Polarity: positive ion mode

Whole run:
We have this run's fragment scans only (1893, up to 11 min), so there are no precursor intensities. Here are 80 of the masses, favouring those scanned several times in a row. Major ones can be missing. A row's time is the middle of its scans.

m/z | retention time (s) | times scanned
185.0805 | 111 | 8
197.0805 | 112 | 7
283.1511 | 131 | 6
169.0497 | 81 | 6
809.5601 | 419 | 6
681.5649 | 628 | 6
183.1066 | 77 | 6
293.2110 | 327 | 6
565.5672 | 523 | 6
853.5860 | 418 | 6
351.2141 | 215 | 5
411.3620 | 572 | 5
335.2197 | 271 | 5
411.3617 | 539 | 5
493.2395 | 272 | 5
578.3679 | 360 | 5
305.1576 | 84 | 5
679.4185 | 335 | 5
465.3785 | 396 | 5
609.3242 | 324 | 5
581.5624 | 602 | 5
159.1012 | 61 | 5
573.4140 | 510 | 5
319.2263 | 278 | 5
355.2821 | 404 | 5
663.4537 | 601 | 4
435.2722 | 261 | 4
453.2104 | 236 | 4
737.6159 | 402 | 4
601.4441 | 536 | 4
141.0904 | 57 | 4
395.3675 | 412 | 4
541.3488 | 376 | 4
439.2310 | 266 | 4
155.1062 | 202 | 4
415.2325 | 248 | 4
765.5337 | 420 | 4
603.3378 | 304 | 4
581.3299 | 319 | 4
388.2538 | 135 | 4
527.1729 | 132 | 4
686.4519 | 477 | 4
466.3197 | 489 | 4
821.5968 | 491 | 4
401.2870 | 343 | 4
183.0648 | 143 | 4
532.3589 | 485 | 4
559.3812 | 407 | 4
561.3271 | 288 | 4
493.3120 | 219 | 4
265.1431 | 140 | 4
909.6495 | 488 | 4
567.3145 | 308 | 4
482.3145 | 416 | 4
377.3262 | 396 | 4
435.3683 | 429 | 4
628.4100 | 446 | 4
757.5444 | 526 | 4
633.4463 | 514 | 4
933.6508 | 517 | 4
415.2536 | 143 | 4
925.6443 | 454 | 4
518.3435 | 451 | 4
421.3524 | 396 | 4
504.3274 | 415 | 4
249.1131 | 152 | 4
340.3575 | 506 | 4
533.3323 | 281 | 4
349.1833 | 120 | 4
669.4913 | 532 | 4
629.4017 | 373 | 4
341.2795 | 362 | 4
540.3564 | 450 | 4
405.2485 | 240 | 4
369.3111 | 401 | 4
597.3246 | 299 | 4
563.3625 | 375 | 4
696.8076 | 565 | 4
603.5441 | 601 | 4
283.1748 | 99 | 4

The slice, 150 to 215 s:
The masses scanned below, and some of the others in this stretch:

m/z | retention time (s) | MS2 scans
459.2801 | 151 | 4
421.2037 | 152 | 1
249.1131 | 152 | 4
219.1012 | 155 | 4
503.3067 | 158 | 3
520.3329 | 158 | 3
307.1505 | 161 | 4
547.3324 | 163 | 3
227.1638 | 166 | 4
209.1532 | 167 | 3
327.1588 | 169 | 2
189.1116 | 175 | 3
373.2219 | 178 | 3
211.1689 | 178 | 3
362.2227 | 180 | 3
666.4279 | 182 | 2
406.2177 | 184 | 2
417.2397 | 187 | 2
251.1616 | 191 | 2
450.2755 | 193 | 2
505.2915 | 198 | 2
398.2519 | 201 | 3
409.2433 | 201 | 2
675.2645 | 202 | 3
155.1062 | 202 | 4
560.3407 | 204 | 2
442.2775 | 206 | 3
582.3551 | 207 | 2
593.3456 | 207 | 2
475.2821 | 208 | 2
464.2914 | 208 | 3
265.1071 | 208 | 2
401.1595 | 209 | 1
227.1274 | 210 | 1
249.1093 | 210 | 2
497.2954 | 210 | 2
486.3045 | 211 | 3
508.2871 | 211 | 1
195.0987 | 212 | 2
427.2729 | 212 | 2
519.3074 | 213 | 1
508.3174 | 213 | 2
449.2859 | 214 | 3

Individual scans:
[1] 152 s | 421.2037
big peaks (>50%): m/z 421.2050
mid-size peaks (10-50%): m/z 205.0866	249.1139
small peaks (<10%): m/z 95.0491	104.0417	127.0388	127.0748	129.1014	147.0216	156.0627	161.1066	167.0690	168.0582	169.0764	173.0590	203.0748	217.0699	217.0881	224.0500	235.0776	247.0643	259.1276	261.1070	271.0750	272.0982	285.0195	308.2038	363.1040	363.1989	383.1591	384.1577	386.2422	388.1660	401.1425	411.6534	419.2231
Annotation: Low-mass fragments fit 161.1066 C10H13N2+, 127.0388 C6H7O3+, 95.0491 C6H7O+.

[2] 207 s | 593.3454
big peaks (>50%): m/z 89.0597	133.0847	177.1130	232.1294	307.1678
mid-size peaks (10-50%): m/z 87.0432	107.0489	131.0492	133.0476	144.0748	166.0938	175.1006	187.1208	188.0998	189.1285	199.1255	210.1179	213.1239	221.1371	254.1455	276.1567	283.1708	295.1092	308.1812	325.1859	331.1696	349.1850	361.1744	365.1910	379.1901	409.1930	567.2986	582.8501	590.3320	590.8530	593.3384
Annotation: Best ion formula, uncertain: C32H45N6O5+. Another ion of the same compound would help confirm this. (p = 0.53).
Peak assignments: 87.0432 = C4H7O2+ | 107.0489 = C7H7O+ | 131.0492 = C9H7O+ | 213.1239 = C10H17N2O3+ | 232.1294 = C9H18N3O4+ | 254.1455 = C7H20N5O5+ | 276.1567 = C14H20N4O2+• | 283.1708 = C8H23N6O5+ | 295.1092 = C20H13N3+• | 307.1678 = C21H23O2+ | 325.1859 = C15H25N4O4+ | 331.1696 = C23H23O2+ | 349.1850 = C17H25N4O4+ | 361.1744 = C19H25N2O5+ | 365.1910 = C16H25N6O4+ | 379.1901 = C24H27O4+ | 593.3384 = precursor

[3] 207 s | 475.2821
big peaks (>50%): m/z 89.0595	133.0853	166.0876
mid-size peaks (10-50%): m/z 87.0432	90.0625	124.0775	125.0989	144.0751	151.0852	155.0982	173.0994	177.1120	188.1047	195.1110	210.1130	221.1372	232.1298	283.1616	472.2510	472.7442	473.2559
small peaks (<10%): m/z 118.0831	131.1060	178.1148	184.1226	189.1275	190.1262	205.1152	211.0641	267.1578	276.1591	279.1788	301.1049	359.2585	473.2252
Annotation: Low-mass fragments fit 89.0595 C4H9O2+, 87.0432 C4H7O2+.

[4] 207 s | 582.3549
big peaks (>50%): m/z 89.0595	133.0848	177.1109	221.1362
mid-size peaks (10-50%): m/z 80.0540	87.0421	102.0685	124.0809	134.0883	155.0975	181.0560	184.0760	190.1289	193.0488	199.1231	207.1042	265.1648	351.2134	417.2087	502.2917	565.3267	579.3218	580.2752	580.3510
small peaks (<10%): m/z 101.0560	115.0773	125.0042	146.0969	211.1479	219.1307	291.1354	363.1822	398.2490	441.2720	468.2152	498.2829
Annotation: Losses from the precursor: NH3 to 565.3267. Low-mass fragments fit 146.0969 C10H12N+, 89.0595 C4H9O2+.

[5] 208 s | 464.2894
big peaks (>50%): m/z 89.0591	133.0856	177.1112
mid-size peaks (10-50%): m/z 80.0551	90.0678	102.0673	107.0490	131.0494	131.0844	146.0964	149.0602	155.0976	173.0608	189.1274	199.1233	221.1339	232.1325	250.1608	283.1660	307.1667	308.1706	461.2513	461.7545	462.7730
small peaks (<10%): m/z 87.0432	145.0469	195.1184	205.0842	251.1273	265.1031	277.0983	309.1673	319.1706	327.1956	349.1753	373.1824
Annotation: Low-mass fragments fit 146.0964 C10H12N+, 133.0856 C6H13O3+, 107.0490 C7H7O+, 89.0591 C4H9O2+, 87.0432 C4H7O2+.

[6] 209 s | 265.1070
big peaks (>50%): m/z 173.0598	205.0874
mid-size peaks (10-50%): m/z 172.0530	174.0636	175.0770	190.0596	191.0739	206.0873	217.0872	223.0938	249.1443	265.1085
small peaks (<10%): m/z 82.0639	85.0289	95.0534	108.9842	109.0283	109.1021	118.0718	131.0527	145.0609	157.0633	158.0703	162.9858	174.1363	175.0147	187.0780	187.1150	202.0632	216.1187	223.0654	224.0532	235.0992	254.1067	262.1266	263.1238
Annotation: The ion is C14H17O5+. A better scan would help confirm this.

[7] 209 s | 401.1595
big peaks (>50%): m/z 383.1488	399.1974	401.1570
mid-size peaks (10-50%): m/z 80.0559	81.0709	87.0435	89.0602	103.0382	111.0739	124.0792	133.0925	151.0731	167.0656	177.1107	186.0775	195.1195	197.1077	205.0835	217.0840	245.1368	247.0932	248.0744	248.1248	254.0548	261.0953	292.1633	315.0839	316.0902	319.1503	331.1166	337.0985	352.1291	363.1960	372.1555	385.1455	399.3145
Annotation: Best ion formula, uncertain: C22H25O7+. Some main peaks are unassigned, so the spectrum may be mixed.

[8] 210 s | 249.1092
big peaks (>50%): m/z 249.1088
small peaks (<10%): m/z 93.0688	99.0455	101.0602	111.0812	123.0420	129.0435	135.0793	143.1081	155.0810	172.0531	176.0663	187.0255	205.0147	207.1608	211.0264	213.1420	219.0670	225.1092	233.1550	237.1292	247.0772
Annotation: Best ion formula, uncertain: C12H18NaO4+. A better scan would help confirm this.

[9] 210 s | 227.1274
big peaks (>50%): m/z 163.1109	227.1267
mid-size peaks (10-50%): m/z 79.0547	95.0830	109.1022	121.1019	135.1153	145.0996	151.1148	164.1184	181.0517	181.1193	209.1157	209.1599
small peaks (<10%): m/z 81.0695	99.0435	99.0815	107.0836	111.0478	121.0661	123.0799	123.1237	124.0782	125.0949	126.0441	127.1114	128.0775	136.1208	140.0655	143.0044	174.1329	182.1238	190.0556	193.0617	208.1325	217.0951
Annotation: The ion is C12H19O4+.

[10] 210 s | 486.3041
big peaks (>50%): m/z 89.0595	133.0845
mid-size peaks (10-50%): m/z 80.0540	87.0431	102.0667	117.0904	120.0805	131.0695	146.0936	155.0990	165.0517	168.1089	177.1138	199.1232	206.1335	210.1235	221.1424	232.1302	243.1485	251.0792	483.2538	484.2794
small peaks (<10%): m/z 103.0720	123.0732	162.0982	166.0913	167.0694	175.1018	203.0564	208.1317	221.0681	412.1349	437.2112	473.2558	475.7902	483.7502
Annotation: Best ion formula, uncertain: C25H44NO8+. A better scan would help confirm this.

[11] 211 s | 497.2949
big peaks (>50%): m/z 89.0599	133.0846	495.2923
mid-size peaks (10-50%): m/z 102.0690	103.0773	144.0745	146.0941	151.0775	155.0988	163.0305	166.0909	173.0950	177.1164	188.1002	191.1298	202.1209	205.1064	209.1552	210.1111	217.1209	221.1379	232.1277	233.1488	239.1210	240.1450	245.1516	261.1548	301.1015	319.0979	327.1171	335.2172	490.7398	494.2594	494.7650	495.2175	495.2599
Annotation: Best ion formula, uncertain: C23H45O11+. A better scan would help confirm this. Some main peaks are unassigned, so the spectrum may be mixed.

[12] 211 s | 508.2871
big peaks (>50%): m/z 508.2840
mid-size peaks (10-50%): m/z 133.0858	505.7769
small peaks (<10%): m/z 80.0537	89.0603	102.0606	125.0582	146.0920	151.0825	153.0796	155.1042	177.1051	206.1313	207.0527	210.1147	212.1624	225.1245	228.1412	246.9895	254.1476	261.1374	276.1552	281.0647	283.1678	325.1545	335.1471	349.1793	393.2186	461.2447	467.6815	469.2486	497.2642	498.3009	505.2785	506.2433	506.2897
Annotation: Low-mass fragments fit 146.0920 C5H12N3O2+, 133.0858 C6H13O3+, 89.0603 C4H9O2+.

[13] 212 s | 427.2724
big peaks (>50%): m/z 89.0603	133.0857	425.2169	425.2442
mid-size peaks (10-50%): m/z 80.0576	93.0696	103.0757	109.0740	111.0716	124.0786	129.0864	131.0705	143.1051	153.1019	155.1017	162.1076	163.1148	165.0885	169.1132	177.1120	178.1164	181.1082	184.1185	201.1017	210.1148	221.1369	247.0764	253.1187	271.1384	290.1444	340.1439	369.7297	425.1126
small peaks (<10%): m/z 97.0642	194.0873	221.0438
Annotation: Likely formula C20H42O7S ([M+H]+, ion C20H43O7S+).

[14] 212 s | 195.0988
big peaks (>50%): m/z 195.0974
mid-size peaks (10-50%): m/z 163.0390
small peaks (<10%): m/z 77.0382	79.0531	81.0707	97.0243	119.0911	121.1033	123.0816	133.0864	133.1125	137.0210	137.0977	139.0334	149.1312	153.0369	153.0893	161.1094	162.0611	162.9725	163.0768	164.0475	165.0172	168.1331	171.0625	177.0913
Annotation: Best ion formula, uncertain: C9H16NaO3+. A better scan would help confirm this.

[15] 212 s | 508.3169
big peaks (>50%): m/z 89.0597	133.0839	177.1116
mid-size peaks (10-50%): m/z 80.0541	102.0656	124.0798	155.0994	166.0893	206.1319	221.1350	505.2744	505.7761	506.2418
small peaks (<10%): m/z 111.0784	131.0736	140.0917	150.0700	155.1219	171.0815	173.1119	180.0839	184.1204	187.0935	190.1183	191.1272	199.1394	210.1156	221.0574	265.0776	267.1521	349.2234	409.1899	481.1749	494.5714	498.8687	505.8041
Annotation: Low-mass fragments fit 102.0656 C3H8N3O+, 89.0597 C4H9O2+.

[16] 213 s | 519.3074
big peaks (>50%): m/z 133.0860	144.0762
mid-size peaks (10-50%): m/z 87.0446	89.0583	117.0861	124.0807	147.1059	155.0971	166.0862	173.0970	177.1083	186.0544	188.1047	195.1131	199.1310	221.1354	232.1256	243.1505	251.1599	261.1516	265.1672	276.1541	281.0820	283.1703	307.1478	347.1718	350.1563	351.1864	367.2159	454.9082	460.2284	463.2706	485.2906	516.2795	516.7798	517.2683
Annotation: Low-mass fragments fit 144.0762 C5H10N3O2+, 133.0860 C6H13O3+, 87.0446 C4H7O2+.

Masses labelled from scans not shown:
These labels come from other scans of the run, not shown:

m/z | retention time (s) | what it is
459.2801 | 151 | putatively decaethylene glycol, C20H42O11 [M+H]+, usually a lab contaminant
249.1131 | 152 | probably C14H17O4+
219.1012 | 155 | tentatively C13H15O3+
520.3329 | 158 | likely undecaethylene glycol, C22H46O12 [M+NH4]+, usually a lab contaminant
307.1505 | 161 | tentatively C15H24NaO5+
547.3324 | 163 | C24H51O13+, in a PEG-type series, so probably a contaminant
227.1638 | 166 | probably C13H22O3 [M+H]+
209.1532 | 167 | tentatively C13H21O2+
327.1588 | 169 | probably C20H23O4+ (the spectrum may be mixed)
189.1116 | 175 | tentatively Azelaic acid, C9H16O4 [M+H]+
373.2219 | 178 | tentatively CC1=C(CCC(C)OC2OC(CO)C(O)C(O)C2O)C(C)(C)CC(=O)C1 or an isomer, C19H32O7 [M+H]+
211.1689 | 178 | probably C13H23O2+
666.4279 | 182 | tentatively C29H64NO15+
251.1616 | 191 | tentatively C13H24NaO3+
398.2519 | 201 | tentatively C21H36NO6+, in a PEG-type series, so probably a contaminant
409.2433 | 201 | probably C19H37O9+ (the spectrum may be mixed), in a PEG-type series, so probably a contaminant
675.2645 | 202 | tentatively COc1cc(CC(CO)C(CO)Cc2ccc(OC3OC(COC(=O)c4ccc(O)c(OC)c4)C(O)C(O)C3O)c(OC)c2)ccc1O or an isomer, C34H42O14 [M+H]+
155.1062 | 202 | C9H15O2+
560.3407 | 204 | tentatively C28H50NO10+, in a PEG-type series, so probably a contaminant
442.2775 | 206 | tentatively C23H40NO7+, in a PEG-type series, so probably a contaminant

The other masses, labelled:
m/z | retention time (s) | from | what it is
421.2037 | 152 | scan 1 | no label
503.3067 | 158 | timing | probably [M+H]+ of the molecule that gives 520.3329 (likely undecaethylene glycol), usually a lab contaminant
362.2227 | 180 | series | probably a PEG-type polymer or detergent, one of a series 44.026 Da apart in neutral mass
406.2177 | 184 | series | probably a PEG-type polymer or detergent, one of a series 44.026 Da apart in neutral mass
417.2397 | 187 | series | probably a PEG-type polymer or detergent, one of a series 44.026 Da apart in neutral mass
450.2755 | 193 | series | probably a PEG-type polymer or detergent, one of a series 44.026 Da apart in neutral mass
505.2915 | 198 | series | probably a PEG-type polymer or detergent, one of a series 44.026 Da apart in neutral mass
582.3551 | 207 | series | probably a PEG-type polymer or detergent, one of a series 44.026 Da apart in neutral mass
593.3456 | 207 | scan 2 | tentatively C32H45N6O5+
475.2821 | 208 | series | probably a PEG-type polymer or detergent, one of a series 44.026 Da apart in neutral mass
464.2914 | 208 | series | probably a PEG-type polymer or detergent, one of a series 44.026 Da apart in neutral mass
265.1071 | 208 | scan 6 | probably C14H17O5+
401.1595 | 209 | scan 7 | tentatively C22H25O7+ (the spectrum may be mixed)
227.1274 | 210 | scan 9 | probably C12H19O4+
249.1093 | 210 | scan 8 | tentatively C12H18NaO4+
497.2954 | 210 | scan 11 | tentatively C23H45O11+ (the spectrum may be mixed), in a PEG-type series, so probably a contaminant
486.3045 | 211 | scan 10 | tentatively C25H44NO8+, in a PEG-type series, so probably a contaminant
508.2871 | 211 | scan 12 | no label
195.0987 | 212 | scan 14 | tentatively C9H16NaO3+
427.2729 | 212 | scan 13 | probably C20H42O7S [M+H]+, in a PEG-type series, so probably a contaminant
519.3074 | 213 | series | probably a PEG-type polymer or detergent, one of a series 44.026 Da apart in neutral mass
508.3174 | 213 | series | probably a PEG-type polymer or detergent, one of a series 44.026 Da apart in neutral mass
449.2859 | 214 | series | probably a PEG-type polymer or detergent, one of a series 44.026 Da apart in neutral mass

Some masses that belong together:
- At 158 s, 2 masses probably come from one molecule, likely undecaethylene glycol (C22H46O12), usually a lab contaminant: 520.3329 [M+NH4]+ and 503.3067 [M+H]+.